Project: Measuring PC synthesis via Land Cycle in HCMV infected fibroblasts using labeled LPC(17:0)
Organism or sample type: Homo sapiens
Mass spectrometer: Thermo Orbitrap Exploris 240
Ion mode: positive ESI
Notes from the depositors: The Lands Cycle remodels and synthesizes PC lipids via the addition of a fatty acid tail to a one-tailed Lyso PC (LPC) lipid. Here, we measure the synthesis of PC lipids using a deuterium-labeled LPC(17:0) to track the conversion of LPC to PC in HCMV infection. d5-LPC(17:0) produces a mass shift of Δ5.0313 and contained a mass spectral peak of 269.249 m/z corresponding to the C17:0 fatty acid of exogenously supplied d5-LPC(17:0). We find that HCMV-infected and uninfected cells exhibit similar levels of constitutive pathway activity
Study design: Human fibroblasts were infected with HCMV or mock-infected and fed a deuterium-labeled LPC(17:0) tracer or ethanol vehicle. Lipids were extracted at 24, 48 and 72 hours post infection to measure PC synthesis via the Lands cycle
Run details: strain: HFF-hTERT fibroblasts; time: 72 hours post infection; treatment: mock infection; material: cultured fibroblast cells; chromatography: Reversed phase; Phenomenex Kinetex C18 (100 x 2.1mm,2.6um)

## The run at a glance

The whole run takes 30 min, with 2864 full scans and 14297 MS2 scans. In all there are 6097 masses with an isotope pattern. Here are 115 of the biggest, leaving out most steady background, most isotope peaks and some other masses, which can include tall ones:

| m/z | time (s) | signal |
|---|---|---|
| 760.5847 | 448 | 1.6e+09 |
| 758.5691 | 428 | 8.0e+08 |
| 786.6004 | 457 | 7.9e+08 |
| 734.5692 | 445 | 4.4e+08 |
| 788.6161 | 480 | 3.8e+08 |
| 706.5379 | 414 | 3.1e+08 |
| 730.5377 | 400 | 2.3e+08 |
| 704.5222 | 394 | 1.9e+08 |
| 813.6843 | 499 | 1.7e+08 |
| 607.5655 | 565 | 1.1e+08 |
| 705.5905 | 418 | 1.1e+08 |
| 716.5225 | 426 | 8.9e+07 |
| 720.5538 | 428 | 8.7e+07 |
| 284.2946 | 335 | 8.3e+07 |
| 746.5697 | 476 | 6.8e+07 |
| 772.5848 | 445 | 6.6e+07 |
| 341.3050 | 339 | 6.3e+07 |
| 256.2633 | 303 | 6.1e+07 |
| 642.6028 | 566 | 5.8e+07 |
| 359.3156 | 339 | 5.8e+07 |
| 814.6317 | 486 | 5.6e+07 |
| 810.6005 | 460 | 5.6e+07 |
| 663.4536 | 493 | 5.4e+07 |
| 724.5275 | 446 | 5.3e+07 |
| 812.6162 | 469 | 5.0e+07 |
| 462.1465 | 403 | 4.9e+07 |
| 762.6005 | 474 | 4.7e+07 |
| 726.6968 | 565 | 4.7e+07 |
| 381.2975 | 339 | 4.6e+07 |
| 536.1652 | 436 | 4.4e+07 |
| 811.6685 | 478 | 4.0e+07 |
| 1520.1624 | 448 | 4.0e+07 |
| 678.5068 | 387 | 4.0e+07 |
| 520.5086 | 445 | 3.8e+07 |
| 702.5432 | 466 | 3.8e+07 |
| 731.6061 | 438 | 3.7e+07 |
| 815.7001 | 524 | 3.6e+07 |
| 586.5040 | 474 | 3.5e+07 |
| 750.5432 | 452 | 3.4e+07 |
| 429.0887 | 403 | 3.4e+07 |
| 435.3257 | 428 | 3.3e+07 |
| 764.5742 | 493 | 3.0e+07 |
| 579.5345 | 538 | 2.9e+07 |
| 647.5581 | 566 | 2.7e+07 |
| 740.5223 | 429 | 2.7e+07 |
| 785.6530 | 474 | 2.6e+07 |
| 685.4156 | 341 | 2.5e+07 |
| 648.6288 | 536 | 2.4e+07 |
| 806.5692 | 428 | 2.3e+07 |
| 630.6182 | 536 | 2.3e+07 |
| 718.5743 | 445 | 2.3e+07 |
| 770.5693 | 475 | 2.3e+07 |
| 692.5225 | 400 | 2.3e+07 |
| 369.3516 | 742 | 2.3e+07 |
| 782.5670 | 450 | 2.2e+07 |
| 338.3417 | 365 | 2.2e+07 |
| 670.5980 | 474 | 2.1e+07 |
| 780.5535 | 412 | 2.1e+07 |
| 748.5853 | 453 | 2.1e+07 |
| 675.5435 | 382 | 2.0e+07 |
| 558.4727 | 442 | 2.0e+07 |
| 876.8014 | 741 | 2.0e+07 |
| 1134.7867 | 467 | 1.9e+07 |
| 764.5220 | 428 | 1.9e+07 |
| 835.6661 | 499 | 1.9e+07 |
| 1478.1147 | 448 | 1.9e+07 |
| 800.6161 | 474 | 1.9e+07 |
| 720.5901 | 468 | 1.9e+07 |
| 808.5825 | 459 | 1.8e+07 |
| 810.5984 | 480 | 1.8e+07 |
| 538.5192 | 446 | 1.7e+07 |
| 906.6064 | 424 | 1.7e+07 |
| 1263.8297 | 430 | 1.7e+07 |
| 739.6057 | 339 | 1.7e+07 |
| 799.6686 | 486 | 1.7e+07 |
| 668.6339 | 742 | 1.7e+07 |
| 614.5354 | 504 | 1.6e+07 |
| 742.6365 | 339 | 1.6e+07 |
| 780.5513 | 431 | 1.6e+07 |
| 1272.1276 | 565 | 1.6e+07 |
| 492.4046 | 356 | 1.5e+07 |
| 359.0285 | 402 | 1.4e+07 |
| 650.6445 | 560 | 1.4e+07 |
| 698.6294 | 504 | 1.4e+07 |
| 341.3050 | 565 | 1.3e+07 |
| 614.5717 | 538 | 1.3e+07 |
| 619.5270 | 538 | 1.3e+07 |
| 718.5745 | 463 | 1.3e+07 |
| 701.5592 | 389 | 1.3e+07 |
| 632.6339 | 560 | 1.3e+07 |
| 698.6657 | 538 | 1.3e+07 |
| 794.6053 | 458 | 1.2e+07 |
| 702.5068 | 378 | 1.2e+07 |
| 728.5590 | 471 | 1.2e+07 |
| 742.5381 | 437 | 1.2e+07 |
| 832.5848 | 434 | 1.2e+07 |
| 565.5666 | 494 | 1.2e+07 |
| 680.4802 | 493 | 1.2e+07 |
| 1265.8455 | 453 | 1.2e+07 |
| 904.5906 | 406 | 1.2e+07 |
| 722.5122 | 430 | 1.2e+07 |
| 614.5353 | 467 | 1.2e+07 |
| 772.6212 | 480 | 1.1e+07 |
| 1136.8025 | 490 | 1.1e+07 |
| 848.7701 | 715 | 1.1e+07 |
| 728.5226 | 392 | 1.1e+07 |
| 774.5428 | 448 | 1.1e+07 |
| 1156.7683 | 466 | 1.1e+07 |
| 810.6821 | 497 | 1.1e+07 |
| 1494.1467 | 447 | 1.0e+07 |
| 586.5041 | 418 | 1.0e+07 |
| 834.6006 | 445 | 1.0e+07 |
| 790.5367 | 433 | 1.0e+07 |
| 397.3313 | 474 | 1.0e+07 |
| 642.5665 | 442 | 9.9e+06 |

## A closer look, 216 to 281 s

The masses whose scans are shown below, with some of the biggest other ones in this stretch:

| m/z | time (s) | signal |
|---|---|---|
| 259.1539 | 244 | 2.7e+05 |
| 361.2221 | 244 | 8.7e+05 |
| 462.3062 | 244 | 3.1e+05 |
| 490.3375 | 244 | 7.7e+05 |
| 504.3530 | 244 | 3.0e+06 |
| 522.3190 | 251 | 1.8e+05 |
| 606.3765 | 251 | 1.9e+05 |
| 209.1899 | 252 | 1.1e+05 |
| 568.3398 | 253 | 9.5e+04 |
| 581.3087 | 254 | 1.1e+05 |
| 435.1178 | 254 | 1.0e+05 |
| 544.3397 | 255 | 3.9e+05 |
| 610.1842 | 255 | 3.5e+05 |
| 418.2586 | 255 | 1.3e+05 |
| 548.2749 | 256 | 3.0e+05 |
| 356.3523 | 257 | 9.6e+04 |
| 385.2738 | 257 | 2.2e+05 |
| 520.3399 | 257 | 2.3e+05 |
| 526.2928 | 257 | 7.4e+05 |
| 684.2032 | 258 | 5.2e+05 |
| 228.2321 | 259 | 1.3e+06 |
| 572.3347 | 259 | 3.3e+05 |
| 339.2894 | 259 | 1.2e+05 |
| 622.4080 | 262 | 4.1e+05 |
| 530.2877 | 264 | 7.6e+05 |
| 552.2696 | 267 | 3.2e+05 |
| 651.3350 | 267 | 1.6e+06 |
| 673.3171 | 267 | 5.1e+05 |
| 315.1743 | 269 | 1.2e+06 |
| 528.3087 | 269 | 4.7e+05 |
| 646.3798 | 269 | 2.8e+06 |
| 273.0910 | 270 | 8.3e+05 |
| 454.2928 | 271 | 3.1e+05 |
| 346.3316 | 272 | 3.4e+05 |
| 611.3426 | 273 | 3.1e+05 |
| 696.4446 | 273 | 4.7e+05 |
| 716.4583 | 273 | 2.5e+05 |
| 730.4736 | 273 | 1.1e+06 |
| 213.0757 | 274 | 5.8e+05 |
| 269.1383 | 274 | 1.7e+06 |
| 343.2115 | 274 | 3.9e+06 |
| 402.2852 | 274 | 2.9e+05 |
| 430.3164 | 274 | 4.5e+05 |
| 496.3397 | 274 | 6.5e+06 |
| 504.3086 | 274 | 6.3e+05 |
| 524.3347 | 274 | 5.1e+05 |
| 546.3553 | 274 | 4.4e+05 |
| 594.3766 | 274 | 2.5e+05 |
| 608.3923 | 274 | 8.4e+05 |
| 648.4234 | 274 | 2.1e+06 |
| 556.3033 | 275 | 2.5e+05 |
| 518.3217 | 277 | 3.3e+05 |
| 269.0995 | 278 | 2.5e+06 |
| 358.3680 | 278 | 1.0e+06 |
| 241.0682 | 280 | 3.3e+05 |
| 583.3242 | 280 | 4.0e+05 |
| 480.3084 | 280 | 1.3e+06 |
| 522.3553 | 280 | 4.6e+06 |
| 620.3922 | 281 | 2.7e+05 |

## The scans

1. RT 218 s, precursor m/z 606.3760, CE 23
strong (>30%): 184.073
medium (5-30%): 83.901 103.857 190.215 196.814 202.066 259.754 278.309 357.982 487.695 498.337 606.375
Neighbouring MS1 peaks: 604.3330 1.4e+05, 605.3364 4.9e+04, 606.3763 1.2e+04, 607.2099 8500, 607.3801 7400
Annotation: Formula candidates: C30H57NO9P+ 0.27.

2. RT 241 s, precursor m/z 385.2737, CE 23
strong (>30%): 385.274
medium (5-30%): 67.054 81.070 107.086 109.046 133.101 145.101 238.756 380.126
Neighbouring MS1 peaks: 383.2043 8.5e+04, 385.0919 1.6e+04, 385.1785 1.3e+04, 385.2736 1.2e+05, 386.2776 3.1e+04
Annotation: Ion formula probably C25H37O3+.
Annotated peaks:
  67.054 C5H7+
  81.070 C6H9+
  107.086 C8H11+
  133.101 C10H13+
  145.101 C11H13+
  385.274 C25H37O3+ precursor
Ranked candidates:
  Ophiobolin B, CC(C)=CCCC(C)C1(O)CCC2(C)CC3C(C(=O)CC3(C)O)C(C=O)=CCC21 as [M+H-H2O]+, p=0.20
  CC1CC=C2C(CCCC2(C)C)C1(C)CCC1=CCC(c2ccoc2)OC1O as [M+H]+, p=0.07
  CC(=O)C#CC1(O)CCC2(C)C(CCC3C2CCC2(C)C(C(C)=O)CCC32)C1 as [M+H]+, p=0.05
  C=C1C=CC2C(C)(CC(O)C3C(C)(C)CCCC32C)OC2C=C(C)C(=O)CC12 as [M+H]+, p=0.04
  something else, p=0.64

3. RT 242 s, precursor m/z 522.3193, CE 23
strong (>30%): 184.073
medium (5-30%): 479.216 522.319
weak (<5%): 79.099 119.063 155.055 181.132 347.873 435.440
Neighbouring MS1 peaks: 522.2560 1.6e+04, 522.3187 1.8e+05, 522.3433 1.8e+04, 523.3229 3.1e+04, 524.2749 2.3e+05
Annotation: Ion formula probably C25H49NO8P+. Class: Glycerophospholipids.
Annotated peaks:
  184.073 C5H15NO4P+
  522.319 C25H49NO8P+ precursor

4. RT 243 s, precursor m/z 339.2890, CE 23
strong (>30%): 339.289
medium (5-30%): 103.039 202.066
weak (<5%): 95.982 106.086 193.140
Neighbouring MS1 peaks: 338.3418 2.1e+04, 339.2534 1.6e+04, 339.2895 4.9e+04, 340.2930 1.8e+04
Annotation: Ion formula probably C21H39O3+. A better scan would help confirm this.

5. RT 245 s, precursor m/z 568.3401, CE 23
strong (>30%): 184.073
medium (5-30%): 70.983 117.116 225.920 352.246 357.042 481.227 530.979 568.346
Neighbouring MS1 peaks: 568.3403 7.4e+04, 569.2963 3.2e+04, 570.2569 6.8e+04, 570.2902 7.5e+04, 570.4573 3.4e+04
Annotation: Tentatively the lipid LPC 22:6 (C30H50NO7P, [M+H]+).
Annotated peaks:
  184.073 C5H15NO4P+
  568.346 C30H51NO7P+ precursor

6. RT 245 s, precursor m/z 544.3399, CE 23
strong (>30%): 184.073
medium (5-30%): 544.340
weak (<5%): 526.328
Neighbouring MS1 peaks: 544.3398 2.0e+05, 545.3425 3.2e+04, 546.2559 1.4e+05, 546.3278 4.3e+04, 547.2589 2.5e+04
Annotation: Probably LPC 20:4, C28H50NO7P, as [M+H]+.
Annotated peaks:
  184.073 C5H15NO4P+
  544.340 C28H51NO7P+ precursor

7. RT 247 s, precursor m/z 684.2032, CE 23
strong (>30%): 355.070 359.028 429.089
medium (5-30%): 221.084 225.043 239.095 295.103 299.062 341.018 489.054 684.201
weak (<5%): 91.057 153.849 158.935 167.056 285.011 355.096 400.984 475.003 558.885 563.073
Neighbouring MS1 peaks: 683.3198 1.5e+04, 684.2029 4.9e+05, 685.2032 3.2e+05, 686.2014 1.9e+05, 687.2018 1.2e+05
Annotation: Likely siloxane background ion.

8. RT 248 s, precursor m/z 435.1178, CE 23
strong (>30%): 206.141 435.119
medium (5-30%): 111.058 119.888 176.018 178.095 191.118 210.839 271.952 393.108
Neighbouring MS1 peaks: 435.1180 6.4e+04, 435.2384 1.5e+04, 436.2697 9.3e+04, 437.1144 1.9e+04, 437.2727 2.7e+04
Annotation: [M+H]+ of C18H19ClN6O5, probably CCN(CC)c1ccc(N=Nc2c(Cl)cc([N+](=O)[O-])cc2[N+](=O)[O-])c(NC(C)=O)c1. Class: Benzene and substituted derivatives.
Annotated peaks:
  191.118 C11H15N2O+
  206.141 C12H18N2O+•
  393.108 C16H18ClN6O4+ (C2H2O lost)
  435.119 C18H20ClN6O5+ precursor
Ranked candidates for C18H19ClN6O5 [M+H]+:
  CCN(CC)c1ccc(N=Nc2c(Cl)cc([N+](=O)[O-])cc2[N+](=O)[O-])c(NC(C)=O)c1, p=0.77
  something else, p=0.23

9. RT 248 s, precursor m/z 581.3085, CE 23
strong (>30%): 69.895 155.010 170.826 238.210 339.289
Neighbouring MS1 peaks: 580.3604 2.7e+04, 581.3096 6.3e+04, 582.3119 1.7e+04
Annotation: Tentatively the lipid LPI 18:1 (C27H51O12P, [M+H-H2O]+).
Annotated peaks:
  155.010 C3H8O5P+
  339.289 C21H39O3+

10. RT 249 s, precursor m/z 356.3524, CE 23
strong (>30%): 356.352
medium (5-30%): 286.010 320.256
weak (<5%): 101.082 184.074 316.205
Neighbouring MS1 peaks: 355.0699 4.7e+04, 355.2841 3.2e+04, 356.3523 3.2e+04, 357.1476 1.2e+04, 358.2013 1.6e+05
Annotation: Ion formula probably C22H46NO2+.

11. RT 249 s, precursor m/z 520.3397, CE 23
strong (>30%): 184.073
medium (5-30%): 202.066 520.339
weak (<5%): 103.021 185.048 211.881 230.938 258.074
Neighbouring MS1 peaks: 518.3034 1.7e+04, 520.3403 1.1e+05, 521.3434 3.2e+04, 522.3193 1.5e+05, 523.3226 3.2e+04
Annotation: Probably LPC 18:2, C26H50NO7P, as [M+H]+.
Annotated peaks:
  184.073 C5H15NO4P+
  520.339 C26H51NO7P+ precursor

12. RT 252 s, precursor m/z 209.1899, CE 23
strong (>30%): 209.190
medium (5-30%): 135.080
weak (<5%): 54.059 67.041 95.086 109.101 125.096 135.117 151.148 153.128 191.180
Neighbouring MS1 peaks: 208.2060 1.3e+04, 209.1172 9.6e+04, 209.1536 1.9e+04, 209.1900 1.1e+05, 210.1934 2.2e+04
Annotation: Composition C14H25O+; not identified further. The spectrum may be mixed.

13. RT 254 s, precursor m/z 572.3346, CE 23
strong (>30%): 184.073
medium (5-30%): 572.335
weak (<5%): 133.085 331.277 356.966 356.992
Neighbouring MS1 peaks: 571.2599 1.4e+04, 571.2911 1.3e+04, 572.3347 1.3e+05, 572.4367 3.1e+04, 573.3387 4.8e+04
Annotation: Ion formula probably C29H51NO8P+. A better scan would help confirm this.
Annotated peaks:
  184.073 C5H15NO4P+
  572.335 C29H51NO8P+ precursor

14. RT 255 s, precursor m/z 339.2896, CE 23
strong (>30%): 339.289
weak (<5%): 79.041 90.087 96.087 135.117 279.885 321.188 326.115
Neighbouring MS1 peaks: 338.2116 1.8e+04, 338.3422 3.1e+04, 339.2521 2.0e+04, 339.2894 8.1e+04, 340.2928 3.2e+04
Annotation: Ion formula probably C21H39O3+. A better scan would help confirm this.

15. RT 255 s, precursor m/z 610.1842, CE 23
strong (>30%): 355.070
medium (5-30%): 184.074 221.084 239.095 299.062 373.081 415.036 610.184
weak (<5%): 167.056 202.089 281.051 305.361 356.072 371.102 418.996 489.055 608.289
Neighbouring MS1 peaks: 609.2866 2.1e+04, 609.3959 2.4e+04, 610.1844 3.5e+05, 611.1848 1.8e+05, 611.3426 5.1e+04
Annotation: Likely siloxane background ion.

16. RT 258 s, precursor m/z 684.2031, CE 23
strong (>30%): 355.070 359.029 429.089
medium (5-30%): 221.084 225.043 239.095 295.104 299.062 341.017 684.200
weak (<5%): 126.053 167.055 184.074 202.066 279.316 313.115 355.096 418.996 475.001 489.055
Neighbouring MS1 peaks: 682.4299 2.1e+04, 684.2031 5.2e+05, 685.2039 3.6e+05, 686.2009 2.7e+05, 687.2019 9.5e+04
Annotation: Likely siloxane background ion.

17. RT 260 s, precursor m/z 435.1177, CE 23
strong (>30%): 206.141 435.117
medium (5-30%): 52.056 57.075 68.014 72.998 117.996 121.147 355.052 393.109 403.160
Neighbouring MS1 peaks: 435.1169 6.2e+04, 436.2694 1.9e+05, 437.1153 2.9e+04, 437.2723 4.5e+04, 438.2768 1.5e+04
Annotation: [M+H]+ of C18H19ClN6O5, probably CCN(CC)c1ccc(N=Nc2c(Cl)cc([N+](=O)[O-])cc2[N+](=O)[O-])c(NC(C)=O)c1.

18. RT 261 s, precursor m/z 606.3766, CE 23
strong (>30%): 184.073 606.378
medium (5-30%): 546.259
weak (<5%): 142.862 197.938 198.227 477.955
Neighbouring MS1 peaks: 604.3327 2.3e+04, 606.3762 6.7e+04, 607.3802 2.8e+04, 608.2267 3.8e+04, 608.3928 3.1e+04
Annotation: Ion formula probably C30H57NO9P+.
Annotated peaks:
  184.073 C5H15NO4P+
  606.378 C30H57NO9P+ precursor

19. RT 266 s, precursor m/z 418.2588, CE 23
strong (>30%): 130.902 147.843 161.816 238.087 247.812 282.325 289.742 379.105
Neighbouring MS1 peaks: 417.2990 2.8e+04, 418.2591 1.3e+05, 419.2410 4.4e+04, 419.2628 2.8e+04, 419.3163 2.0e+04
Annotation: Ion formula probably C24H36NO5+. A better scan would help confirm this. Much of the strong signal is not assigned to this ion.

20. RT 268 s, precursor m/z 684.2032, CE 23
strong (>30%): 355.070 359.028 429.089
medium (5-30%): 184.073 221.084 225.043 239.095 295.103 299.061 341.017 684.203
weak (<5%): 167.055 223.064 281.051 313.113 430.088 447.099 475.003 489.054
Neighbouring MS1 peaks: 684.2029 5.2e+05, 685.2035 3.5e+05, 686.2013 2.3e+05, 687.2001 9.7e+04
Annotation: Likely siloxane background ion.

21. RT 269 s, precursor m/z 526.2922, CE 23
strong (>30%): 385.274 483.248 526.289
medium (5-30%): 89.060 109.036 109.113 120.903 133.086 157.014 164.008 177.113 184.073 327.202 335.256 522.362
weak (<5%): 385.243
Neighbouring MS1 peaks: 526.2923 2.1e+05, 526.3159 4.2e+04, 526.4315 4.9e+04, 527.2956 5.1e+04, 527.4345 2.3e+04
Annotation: Ion formula probably C25H46NNaO7P+. Class: Glycerophospholipids.
Annotated peaks:
  164.008 C2H8NNaO4P+
  335.256 C19H36NaO3+
  483.248 C23H41NaO7P+ (C2H5N lost)
  526.289 C25H46NNaO7P+ precursor

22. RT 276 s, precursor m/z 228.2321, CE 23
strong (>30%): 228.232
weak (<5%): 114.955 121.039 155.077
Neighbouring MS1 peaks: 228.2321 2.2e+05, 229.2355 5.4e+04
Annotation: Ion formula probably C14H30NO+. A better scan would help confirm this.

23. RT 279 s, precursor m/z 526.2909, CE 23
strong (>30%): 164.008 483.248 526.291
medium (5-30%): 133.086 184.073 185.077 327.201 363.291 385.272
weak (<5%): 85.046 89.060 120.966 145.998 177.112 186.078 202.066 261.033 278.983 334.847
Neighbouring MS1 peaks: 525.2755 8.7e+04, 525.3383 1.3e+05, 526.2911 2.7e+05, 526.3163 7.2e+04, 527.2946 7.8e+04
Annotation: Ion formula probably C25H46NNaO7P+. Class: Glycerophospholipids.
Annotated peaks:
  164.008 C2H8NNaO4P+
  483.248 C23H41NaO7P+ (C2H5N lost)
  526.291 C25H46NNaO7P+ precursor

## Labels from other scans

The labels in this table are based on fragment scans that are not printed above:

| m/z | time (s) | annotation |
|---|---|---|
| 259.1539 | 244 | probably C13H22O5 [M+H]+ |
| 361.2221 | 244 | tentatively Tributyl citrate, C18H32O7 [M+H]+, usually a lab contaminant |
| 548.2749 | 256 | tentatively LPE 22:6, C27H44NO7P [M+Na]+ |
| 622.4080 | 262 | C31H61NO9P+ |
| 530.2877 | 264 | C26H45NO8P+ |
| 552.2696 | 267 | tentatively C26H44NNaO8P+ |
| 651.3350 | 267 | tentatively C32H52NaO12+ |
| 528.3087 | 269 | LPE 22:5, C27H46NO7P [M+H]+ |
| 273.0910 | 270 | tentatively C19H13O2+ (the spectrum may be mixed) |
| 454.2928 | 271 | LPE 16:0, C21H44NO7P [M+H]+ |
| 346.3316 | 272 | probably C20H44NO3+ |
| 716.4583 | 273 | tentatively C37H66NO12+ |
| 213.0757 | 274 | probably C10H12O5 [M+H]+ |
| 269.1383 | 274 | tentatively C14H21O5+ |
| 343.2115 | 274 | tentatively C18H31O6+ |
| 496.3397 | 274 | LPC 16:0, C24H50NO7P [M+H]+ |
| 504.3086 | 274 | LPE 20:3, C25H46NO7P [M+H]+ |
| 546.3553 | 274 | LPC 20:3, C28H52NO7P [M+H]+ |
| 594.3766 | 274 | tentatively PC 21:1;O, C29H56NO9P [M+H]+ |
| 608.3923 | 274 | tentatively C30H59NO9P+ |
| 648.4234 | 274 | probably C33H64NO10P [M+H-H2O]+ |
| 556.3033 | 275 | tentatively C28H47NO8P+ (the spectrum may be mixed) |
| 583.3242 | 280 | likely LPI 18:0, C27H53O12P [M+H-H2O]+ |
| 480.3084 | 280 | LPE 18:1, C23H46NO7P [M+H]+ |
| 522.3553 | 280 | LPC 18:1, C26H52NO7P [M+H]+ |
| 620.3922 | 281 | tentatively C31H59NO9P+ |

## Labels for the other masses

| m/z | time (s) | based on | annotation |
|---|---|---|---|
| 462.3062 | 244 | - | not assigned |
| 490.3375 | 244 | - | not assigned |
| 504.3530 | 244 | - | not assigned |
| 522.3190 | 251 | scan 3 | tentatively C25H49NO8P+ |
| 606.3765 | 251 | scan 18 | tentatively C30H57NO9P+ |
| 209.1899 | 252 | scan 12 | probably C14H25O+ (the spectrum may be mixed) |
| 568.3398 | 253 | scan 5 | tentatively LPC 22:6, C30H50NO7P [M+H]+ |
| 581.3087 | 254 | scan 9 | tentatively LPI 18:1, C27H51O12P [M+H-H2O]+ |
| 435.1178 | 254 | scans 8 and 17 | likely CCN(CC)c1ccc(N=Nc2c(Cl)cc([N+](=O)[O-])cc2[N+](=O)[O-])c(NC(C)=O)c1, C18H19ClN6O5 [M+H]+, usually a lab contaminant |
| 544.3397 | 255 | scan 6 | likely LPC 20:4, C28H50NO7P [M+H]+ |
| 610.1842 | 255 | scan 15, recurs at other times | probably a siloxane background ion (perhaps background, or a peak's tail) |
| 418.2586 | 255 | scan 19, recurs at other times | tentatively C24H36NO5+ (the spectrum may be mixed) (perhaps background, or a peak's tail) |
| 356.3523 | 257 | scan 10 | tentatively C22H46NO2+ |
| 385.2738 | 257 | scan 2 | tentatively C25H37O3+ |
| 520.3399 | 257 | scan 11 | likely LPC 18:2, C26H50NO7P [M+H]+ |
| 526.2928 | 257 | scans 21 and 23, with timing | tentatively C25H46NNaO7P+, though it may just be [M+H]+ of the molecule that gives 548.2749 (tentatively LPE 22:6) |
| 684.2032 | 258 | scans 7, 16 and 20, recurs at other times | probably a siloxane background ion (perhaps background, or a peak's tail) |
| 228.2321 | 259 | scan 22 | tentatively C14H30NO+ |
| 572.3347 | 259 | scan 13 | tentatively C29H51NO8P+ |
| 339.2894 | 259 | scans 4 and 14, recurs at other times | tentatively C21H39O3+ (perhaps background, or a peak's tail) |
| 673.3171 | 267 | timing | probably [M+2Na-H]+ of the molecule that gives 651.3350 (tentatively C32H52O12) |
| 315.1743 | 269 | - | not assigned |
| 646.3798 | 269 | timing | probably [M+NH4]+ of the molecule that gives 651.3350 (tentatively C32H52O12) |
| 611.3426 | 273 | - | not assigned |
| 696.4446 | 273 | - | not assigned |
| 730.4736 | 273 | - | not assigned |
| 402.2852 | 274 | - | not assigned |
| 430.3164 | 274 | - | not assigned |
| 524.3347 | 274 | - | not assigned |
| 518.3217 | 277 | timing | probably [M+Na]+ of the molecule that gives 496.3397 (LPC 16:0) |
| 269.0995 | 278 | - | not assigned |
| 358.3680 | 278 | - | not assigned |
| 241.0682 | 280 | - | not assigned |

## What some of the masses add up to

- At 267 s, 3 masses probably come from one molecule, C32H52O12: 651.3350 [M+Na]+, 646.3798 [M+NH4]+ and 673.3171 [M+2Na-H]+.
- At 274 s, 2 masses probably come from one molecule, LPC 16:0 (C24H50NO7P): 496.3397 [M+H]+ and 518.3217 [M+Na]+.